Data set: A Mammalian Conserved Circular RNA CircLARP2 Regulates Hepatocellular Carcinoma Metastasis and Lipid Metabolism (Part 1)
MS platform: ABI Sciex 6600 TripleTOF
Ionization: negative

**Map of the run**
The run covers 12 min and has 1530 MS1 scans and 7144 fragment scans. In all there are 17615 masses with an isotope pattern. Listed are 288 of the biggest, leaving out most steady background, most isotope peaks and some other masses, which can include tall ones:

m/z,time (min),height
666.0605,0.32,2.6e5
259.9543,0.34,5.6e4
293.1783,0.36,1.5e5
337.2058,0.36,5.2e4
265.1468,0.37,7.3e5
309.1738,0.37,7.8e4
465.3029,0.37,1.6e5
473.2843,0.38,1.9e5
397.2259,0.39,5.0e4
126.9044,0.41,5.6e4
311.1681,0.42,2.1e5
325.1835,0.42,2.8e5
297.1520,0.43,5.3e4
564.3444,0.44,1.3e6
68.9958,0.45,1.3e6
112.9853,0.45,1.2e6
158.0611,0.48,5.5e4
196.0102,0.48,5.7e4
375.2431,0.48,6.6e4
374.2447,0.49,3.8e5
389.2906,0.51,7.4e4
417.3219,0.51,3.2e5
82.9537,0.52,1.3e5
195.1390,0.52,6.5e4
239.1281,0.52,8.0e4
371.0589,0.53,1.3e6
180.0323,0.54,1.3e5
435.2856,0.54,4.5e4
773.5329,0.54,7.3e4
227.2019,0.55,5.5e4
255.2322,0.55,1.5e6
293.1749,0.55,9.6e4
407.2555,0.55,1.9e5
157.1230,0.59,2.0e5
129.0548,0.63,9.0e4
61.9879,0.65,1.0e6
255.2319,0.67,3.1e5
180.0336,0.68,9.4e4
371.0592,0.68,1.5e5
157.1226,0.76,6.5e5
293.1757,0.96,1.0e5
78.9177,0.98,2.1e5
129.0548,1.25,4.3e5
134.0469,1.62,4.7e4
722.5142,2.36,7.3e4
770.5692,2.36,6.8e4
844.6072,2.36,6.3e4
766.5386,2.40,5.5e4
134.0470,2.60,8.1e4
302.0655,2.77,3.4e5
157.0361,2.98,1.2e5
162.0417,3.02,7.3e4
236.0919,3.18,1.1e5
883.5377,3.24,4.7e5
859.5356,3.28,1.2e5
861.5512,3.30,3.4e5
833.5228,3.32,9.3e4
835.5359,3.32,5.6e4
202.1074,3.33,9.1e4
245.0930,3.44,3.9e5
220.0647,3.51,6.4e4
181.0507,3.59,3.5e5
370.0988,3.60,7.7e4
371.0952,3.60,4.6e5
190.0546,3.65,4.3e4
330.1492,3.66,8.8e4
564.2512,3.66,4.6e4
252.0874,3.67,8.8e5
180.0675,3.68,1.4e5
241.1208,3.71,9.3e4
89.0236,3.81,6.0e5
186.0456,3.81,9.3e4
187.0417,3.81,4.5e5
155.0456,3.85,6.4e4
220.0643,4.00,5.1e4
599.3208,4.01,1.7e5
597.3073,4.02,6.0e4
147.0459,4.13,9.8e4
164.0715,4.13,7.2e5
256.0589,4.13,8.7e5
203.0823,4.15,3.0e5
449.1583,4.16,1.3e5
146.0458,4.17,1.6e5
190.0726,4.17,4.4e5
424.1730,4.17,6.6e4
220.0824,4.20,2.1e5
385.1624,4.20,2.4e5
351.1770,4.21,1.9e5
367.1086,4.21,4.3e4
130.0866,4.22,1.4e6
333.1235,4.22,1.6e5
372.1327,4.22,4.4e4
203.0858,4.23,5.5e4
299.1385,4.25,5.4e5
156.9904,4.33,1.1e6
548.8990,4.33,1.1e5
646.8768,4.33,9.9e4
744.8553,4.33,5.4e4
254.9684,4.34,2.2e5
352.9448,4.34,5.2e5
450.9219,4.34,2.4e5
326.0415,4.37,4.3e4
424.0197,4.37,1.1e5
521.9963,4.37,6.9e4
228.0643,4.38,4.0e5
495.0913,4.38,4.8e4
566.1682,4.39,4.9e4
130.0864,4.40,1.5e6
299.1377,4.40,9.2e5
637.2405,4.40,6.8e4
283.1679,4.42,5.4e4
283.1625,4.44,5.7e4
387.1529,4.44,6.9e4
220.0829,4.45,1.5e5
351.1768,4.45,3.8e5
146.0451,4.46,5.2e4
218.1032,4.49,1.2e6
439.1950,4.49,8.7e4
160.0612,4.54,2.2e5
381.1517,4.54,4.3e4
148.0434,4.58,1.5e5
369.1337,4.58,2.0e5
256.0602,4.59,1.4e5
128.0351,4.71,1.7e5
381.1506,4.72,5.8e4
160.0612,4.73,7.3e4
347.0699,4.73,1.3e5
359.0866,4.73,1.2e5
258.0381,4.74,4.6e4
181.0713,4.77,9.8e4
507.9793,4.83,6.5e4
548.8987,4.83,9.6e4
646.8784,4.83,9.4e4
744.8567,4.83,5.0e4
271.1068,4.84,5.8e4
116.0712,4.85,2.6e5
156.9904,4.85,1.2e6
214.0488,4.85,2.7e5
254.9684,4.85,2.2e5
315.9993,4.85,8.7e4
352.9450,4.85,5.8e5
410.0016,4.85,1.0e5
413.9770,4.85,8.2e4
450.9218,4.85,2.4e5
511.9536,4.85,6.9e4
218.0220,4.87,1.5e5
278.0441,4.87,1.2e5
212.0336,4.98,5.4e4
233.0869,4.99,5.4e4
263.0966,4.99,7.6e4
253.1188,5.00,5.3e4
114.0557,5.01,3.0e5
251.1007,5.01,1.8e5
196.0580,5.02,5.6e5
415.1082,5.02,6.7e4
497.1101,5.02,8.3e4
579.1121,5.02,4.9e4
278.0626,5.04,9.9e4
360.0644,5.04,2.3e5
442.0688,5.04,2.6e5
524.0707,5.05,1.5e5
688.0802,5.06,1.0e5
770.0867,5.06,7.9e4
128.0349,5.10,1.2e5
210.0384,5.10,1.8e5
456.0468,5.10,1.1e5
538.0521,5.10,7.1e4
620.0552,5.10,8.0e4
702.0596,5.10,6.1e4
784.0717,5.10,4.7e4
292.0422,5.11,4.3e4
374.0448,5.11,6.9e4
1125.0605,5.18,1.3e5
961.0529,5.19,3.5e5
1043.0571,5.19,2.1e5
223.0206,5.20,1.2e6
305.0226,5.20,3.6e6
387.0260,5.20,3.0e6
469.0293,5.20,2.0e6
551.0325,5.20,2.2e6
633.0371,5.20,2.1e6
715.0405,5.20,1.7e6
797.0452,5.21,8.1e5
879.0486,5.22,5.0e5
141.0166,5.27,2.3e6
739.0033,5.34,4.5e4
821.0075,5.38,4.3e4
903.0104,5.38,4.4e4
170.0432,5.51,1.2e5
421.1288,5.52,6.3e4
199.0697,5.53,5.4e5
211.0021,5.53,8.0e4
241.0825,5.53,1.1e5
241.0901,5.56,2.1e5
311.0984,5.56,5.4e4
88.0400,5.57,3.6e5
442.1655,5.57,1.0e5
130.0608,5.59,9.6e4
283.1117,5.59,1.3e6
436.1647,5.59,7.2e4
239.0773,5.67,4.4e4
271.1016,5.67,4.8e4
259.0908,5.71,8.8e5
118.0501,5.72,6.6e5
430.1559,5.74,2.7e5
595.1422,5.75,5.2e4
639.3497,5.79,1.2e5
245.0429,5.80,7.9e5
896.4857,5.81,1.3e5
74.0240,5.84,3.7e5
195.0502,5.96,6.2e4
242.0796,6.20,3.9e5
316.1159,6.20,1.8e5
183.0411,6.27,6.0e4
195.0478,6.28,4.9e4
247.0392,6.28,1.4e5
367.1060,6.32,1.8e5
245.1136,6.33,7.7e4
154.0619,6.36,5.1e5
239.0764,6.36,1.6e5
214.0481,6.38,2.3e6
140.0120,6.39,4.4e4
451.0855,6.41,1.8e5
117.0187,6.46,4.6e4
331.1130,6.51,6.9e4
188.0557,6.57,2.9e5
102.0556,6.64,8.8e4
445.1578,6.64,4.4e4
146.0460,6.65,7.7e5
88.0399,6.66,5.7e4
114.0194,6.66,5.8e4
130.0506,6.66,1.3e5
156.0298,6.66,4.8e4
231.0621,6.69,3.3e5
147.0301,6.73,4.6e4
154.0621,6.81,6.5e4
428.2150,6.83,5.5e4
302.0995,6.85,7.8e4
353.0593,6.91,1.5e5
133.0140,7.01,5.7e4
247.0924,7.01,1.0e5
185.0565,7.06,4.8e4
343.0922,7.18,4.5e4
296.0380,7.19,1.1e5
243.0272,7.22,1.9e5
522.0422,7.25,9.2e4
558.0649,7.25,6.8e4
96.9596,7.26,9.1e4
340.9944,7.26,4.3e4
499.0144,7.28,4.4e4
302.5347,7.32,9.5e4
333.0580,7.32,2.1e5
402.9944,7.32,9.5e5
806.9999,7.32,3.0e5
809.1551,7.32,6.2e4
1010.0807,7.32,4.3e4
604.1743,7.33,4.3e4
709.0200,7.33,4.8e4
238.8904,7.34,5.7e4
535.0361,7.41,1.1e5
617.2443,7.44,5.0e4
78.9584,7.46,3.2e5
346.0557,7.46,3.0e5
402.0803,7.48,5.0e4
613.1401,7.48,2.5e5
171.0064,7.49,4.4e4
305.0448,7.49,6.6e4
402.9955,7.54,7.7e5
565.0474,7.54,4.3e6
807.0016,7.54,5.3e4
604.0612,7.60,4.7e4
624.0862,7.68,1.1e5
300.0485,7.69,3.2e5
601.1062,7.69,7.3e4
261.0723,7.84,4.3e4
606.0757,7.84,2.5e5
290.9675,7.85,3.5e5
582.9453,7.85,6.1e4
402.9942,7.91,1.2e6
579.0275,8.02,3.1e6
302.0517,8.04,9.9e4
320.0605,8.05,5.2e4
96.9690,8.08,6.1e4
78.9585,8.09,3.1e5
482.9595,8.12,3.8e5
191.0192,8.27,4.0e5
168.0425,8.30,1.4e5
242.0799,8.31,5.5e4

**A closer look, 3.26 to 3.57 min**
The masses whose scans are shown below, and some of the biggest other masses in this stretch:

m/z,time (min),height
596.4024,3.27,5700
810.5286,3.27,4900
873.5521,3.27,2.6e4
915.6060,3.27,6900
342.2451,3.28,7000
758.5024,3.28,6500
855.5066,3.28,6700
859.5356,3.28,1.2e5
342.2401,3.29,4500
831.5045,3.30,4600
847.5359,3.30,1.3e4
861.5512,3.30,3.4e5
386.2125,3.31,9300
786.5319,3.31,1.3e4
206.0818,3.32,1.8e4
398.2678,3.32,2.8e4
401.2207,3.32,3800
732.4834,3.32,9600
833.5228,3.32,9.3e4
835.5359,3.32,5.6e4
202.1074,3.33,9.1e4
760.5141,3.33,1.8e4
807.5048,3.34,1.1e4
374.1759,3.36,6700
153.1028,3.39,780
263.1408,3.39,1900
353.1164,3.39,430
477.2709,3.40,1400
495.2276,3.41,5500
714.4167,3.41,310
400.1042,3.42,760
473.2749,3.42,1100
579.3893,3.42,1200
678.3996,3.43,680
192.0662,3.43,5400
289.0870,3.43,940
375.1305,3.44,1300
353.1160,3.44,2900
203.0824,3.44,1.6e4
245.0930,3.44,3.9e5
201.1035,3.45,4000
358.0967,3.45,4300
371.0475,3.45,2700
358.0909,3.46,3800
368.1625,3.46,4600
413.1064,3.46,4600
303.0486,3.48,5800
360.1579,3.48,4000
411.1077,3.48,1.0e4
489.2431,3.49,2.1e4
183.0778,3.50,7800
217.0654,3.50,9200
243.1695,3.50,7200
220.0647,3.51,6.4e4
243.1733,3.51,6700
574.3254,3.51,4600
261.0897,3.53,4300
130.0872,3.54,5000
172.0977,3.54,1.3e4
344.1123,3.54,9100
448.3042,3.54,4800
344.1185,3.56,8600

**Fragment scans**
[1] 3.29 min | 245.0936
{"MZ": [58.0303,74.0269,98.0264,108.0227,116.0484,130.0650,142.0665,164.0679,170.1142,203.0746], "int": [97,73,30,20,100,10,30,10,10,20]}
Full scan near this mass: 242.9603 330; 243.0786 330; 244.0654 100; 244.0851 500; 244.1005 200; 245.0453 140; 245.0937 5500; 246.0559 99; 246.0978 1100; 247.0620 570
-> C13H14N2O3, seen as [M-H]-. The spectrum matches N-Acetyltryptophan, CC(O)=NC(Cc1c[nH]c2ccccc12)C(=O)O (MSI level 2). Class: Carboxylic acids and derivatives.
Peak formulas, by exact mass: 58.0303 = C2H4NO-; 130.0650 = C9H8N- (piece *Cc1c[nH]c2ccccc12); 142.0665 = C10H8N-

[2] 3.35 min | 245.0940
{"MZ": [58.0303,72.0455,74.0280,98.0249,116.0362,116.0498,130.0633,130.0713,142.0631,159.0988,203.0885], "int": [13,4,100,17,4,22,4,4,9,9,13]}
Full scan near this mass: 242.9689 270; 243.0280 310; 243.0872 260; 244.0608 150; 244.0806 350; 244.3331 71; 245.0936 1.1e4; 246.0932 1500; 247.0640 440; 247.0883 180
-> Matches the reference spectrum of N-Acetyltryptophan. Formula C13H14N2O3, ion [M-H]-, structure CC(O)=NC(Cc1c[nH]c2ccccc12)C(=O)O. No standard was run, so an isomer is possible. (Organic acids and derivatives / Carboxylic acids and derivatives).
Peak formulas, by exact mass: 58.0303 = C2H4NO-; 72.0455 = C3H6NO-; 98.0249 = C4H4NO2-; 116.0498 = C8H6N- (piece *c1c[nH]c2ccccc12)

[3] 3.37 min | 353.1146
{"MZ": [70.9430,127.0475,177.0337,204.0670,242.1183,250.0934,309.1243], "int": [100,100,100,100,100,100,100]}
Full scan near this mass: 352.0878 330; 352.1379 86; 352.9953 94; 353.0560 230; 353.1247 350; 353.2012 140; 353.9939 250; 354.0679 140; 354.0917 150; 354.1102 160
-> Tentative composition C19H17N2O5-.

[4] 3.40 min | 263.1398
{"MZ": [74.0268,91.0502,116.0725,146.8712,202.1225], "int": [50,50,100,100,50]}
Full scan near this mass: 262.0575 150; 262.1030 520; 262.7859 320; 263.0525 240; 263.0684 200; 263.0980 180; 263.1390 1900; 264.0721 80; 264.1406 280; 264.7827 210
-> Likely formula C14H20N2O3 ([M-H]-, ion C14H19N2O3-). This scan alone may not settle the call. Estimated probability 0.79.
Candidates for C14H20N2O3 [M-H]-, with the chance of each: 13% Valylphenylalanine, CC(C)C(N)C(=O)NC(Cc1ccccc1)C(=O)O; 87% something else
Peak formulas, by exact mass: 91.0502 = C2H7N2O2-; 116.0725 = C5H10NO2-; 202.1225 = C13H16NO- (loss of CH3NO2)

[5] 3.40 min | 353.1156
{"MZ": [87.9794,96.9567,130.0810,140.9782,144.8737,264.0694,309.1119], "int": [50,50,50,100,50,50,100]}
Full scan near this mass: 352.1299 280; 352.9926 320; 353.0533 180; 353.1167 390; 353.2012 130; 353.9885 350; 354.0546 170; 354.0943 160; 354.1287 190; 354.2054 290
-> Tentative composition C16H21N2O5S-. This scan alone may not settle the call. The spectrum may be mixed.

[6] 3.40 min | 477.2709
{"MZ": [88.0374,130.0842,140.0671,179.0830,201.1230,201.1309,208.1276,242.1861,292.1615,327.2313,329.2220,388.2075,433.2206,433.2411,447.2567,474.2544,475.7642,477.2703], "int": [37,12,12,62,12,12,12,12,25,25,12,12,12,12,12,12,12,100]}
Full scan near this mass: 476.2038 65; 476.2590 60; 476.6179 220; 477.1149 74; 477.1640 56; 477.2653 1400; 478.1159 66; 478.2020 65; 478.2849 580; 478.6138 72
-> Tentative composition C24H37N4O6-. Estimated probability 0.51.
Candidates for C24H38N4O6 [M-H]-, with the chance of each: 13% CC(C)CC(NC(=O)C(C)NC(=O)C(CC(C)C)NC(=O)C(N)Cc1ccc(O)cc1)C(=O)O; 87% something else
Peak formulas, by exact mass: 179.0830 = C9H11N2O2-; 201.1230 = C9H17N2O3-; 242.1861 = C12H24N3O2-; 329.2220 = C20H29N2O2-; 433.2206 = C22H31N3O6-•; 477.2703 = precursor

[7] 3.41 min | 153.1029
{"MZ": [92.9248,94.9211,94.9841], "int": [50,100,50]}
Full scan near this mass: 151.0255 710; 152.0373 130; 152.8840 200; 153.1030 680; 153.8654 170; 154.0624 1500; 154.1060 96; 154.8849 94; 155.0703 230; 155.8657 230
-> Tentative composition C8H13N2O-. Much of the strong signal is not assigned to this ion.

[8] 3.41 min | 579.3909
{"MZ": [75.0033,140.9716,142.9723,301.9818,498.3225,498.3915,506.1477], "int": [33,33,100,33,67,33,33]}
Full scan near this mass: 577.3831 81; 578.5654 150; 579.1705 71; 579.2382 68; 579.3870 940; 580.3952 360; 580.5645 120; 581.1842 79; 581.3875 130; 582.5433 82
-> Tentative composition C33H55O8-. This scan alone may not settle the call.

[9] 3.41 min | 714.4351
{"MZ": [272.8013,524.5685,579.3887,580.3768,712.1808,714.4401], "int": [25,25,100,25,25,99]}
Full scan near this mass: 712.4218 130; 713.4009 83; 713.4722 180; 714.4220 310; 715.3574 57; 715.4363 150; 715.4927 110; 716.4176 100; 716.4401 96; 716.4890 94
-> Ranked ion formulas (unconfirmed): C37H65NO10P- 0.11. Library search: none.

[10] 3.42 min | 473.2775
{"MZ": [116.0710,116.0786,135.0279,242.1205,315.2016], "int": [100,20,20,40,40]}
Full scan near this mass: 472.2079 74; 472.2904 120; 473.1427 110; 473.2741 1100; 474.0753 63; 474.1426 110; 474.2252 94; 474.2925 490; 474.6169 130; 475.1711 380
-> Tentative composition C25H37N4O5-. Estimated probability 0.54.
Candidates for C25H38N4O5 [M-H]-, with the chance of each: 28% CCC(C)C(NC(=O)C(Cc1ccccc1)NC(=O)C1CCCN1)C(=O)NC(C(=O)O)C(C)C; 3% CCC(C)C(NC(=O)C1CCCN1C(=O)C(N)Cc1ccccc1)C(=O)NC(C(=O)O)C(C)C; 69% something else
Peak formulas, by exact mass: 116.0710 = C5H10NO2-; 315.2016 = C14H27N4O4-

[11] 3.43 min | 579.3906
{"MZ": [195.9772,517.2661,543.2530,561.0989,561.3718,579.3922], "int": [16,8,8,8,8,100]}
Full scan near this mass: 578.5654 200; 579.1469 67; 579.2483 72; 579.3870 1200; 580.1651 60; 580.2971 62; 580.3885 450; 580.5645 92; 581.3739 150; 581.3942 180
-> Tentative composition C33H55O8-. This scan alone may not settle the call.

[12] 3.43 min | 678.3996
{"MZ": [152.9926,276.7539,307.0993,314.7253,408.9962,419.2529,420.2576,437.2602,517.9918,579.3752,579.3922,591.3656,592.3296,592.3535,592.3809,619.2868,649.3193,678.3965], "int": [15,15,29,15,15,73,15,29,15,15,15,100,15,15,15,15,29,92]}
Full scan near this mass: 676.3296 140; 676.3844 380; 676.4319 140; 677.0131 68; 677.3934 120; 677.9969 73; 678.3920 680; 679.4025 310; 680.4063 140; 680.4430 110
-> A weak lead: PS O-26:2, C32H60NO9P, [M+HCOO]-.

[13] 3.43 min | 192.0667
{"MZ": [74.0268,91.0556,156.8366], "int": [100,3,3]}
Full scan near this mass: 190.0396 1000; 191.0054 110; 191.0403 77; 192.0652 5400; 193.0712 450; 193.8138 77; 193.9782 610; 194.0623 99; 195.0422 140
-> Ion formula C10H10NO3-; adduct and structure open. This scan alone may not settle the call. Much of the strong signal is not assigned to this ion.

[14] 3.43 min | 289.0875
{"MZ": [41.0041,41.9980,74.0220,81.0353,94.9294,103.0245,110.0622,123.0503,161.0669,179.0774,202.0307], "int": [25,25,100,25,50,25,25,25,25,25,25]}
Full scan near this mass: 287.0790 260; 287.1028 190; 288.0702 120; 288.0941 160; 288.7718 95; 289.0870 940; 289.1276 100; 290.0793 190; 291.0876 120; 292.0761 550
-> By mass alone: 110.0622 C6H8NO-, 81.0353 C5H5O-, 41.0041 C2HO-. No confident formula. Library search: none.

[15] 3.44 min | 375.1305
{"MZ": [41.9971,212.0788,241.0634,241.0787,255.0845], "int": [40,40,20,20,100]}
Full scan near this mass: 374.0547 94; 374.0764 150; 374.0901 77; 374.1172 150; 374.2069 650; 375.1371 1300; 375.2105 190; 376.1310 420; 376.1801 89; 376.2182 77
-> [M-H]- of C17H20N4O6; best candidate, uncertain: Riboflavin, Cc1cc2nc3c(=O)[nH]c(=O)nc-3n(CC(O)C(O)C(O)CO)c2cc1C. Estimated probability 0.51. Likely class: Pteridines and derivatives.
Candidates for C17H20N4O6 [M-H]-, with the chance of each: 51% Riboflavin, Cc1cc2nc3c(=O)[nH]c(=O)nc-3n(CC(O)C(O)C(O)CO)c2cc1C; 10% Cc1ccc2c(nc3c(=O)[nH]c(=O)nc-3n2CC(O)C(O)C(O)CO)c1C; 5% Cc1cc2nc3[nH]c(=O)n(CC(O)C(O)C(O)CO)c(=O)c3nc2cc1C; 4% Cc1ccc2nc3c(=O)[nH]c(=O)nc-3n(CC(O)C(O)C(O)CO)c2c1C; 30% something else
Peak formulas, by exact mass: 212.0788 = C9H12N2O4-•; 241.0634 = C13H9N2O3-; 255.0845 = C10H13N3O5-•

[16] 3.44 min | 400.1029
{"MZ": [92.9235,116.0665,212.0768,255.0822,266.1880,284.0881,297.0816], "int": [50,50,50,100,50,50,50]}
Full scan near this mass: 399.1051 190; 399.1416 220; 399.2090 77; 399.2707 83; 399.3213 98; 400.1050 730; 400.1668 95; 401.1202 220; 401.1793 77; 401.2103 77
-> Tentative composition C20H18NO8-. This scan alone may not settle the call.

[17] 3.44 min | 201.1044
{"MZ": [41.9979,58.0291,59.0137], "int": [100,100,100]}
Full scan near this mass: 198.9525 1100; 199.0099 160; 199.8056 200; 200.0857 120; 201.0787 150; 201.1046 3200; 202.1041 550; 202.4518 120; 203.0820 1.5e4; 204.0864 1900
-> Tentative composition C12H13N2O-. This scan alone may not settle the call. Estimated probability 0.71.
Candidates for C12H14N2O [M-H]-, with the chance of each: 26% N-Acetyltryptamine, CC(=O)NCCc1c[nH]c2ccccc12; 74% something else
Peak formulas, by exact mass: 41.9979 = CNO-; 58.0291 = C2H4NO-

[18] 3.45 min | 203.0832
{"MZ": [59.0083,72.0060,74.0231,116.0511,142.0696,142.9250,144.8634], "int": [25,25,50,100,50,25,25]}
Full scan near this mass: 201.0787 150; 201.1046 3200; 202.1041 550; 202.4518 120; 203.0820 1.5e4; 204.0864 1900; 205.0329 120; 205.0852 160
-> Ion formula C11H11N2O2-; adduct and structure open. This scan alone may not settle the call. Much of the strong signal is not assigned to this ion.

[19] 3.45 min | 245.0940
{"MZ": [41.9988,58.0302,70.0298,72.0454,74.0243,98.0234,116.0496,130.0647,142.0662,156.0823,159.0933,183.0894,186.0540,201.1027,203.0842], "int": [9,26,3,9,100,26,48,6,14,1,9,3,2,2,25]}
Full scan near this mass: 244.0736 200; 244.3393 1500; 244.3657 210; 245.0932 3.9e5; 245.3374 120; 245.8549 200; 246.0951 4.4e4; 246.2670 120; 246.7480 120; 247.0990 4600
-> Neutral formula C13H14N2O3 ([M-H]-); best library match N-Acetyltryptophan, SMILES CC(O)=NC(Cc1c[nH]c2ccccc12)C(=O)O. Class: Organic acids and derivatives > Carboxylic acids and derivatives.
Peak formulas, by exact mass: 41.9988 = CNO-; 58.0302 = C2H4NO-; 70.0298 = C3H4NO-; 72.0454 = C3H6NO-; 74.0243 = C2H4NO2- glycinate; 98.0234 = C4H4NO2-; 116.0496 = C8H6N- (piece *c1c[nH]c2ccccc12); 142.0662 = C10H8N-; 159.0933 = C10H11N2- (loss of C3H2O3); 201.1027 = C12H13N2O- (loss of CO2)

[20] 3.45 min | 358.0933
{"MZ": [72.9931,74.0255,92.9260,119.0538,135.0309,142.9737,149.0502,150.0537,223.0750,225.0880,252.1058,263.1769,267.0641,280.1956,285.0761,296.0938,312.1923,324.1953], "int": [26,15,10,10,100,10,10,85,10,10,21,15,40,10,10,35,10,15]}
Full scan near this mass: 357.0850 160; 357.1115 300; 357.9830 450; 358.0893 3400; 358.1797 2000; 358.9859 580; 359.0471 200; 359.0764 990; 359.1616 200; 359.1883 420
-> Tentative composition C18H16NO7-. Estimated probability 0.86.
Candidates for C17H15NO5 [M+HCOO]-, with the chance of each: 26% Benorilate, CC(=O)Nc1ccc(OC(=O)c2ccccc2OC(C)=O)cc1; 74% something else
Peak formulas, by exact mass: 72.9931 = C2HO3-; 74.0255 = C2H4NO2-; 135.0309 = C4H7O5-; 223.0750 = C15H11O2-; 267.0641 = C16H11O4- (loss of C2H5NO3); 285.0761 = C16H13O5- (loss of C2H3NO2); 296.0938 = C17H14NO4- (loss of CH2O3)

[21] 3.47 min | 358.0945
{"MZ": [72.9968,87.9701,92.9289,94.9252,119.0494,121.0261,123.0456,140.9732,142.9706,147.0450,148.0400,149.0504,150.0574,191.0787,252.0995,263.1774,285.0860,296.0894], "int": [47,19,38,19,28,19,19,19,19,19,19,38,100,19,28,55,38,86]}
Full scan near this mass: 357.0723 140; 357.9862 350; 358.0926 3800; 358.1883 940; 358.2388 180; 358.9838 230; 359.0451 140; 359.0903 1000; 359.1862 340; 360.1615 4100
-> Tentative composition C18H16NO7-. This scan alone may not settle the call. Much of the strong signal is not assigned to this ion.

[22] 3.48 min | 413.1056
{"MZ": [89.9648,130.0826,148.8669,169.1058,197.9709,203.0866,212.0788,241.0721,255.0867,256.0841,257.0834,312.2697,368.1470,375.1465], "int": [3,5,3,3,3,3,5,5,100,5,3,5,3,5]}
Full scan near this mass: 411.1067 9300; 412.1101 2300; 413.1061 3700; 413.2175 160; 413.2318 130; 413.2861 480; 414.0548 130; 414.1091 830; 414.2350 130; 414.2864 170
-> Ion formula C17H20ClN4O6-; adduct and structure open. What was isolated is the M+2 isotope of that ion.

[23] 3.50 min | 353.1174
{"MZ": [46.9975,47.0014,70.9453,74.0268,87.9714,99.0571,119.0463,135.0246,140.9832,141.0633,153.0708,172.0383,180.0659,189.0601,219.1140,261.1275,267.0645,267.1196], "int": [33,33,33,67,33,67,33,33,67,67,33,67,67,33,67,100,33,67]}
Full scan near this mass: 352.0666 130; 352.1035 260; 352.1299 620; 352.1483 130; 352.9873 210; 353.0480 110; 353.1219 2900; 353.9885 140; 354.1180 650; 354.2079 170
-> Likely formula C16H22N2O5S ([M-H]-, ion C16H21N2O5S-). Estimated probability 0.77.
Candidates for C16H22N2O5S [M-H]-, with the chance of each: 49% N-acetyl-methionyl-tyrosine, CSCCC(NC(C)=O)C(=O)NC(Cc1ccc(O)cc1)C(=O)O; 51% something else
Peak formulas, by exact mass: 99.0571 = C4H7N2O-; 119.0463 = C3H7N2O3-; 172.0383 = C7H8O5-•; 180.0659 = C9H10NO3-; 189.0601 = C8H13O3S-; 219.1140 = C12H15N2O2-

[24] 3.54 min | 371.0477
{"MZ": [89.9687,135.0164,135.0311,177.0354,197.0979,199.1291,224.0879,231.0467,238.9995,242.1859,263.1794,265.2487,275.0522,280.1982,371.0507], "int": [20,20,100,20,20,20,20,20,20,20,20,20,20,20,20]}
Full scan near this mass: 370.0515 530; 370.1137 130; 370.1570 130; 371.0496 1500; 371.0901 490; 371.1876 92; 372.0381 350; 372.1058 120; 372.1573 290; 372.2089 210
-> Ranked ion formulas (unconfirmed): C15H16ClN2O5S- 0.10. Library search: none.

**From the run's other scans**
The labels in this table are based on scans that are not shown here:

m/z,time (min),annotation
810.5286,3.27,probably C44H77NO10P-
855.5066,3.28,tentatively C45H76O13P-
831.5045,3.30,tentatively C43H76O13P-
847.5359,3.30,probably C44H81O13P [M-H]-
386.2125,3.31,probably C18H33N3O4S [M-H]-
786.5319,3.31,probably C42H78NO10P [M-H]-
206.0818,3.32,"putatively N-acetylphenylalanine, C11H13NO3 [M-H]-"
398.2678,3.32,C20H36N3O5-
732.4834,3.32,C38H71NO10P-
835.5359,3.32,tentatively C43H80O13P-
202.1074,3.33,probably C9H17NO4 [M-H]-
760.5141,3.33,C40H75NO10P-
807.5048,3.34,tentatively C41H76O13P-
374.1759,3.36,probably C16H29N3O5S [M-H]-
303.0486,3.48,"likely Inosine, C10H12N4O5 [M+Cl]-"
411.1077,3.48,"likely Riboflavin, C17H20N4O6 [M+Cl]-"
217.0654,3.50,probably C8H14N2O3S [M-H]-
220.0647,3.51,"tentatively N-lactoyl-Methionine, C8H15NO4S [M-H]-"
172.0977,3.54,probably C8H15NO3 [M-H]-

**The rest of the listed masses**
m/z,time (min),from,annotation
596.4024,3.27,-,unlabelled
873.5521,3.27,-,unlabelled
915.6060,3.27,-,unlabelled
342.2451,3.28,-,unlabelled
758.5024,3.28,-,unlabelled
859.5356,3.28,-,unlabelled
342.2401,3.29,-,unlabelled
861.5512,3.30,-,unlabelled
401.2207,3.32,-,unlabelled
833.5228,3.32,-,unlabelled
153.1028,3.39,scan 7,tentatively C8H13N2O- (the spectrum may be mixed)
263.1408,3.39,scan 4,probably C14H20N2O3 [M-H]-
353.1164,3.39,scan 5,tentatively C16H21N2O5S- (the spectrum may be mixed)
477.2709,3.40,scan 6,tentatively C24H37N4O6-
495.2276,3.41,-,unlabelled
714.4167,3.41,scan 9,unlabelled
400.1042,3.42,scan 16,tentatively C20H18NO8-
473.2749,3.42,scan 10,tentatively C25H37N4O5-
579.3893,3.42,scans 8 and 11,tentatively C33H55O8-
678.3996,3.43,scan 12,"tentatively PS O-26:2, C32H60NO9P [M+HCOO]-"
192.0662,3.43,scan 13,probably C10H10NO3- (the spectrum may be mixed)
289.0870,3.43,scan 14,unlabelled
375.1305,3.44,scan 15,"tentatively Riboflavin, C17H20N4O6 [M-H]-"
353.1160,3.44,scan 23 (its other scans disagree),probably C16H22N2O5S [M-H]-
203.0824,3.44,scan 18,probably C11H11N2O2- (the spectrum may be mixed)
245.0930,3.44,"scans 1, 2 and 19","putatively N-Acetyltryptophan, C13H14N2O3 [M-H]-"
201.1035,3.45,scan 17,tentatively C12H13N2O-
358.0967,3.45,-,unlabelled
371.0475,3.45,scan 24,unlabelled
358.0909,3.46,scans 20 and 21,tentatively C18H16NO7-
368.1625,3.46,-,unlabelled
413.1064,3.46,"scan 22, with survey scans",probably an isotope peak of 411.1077
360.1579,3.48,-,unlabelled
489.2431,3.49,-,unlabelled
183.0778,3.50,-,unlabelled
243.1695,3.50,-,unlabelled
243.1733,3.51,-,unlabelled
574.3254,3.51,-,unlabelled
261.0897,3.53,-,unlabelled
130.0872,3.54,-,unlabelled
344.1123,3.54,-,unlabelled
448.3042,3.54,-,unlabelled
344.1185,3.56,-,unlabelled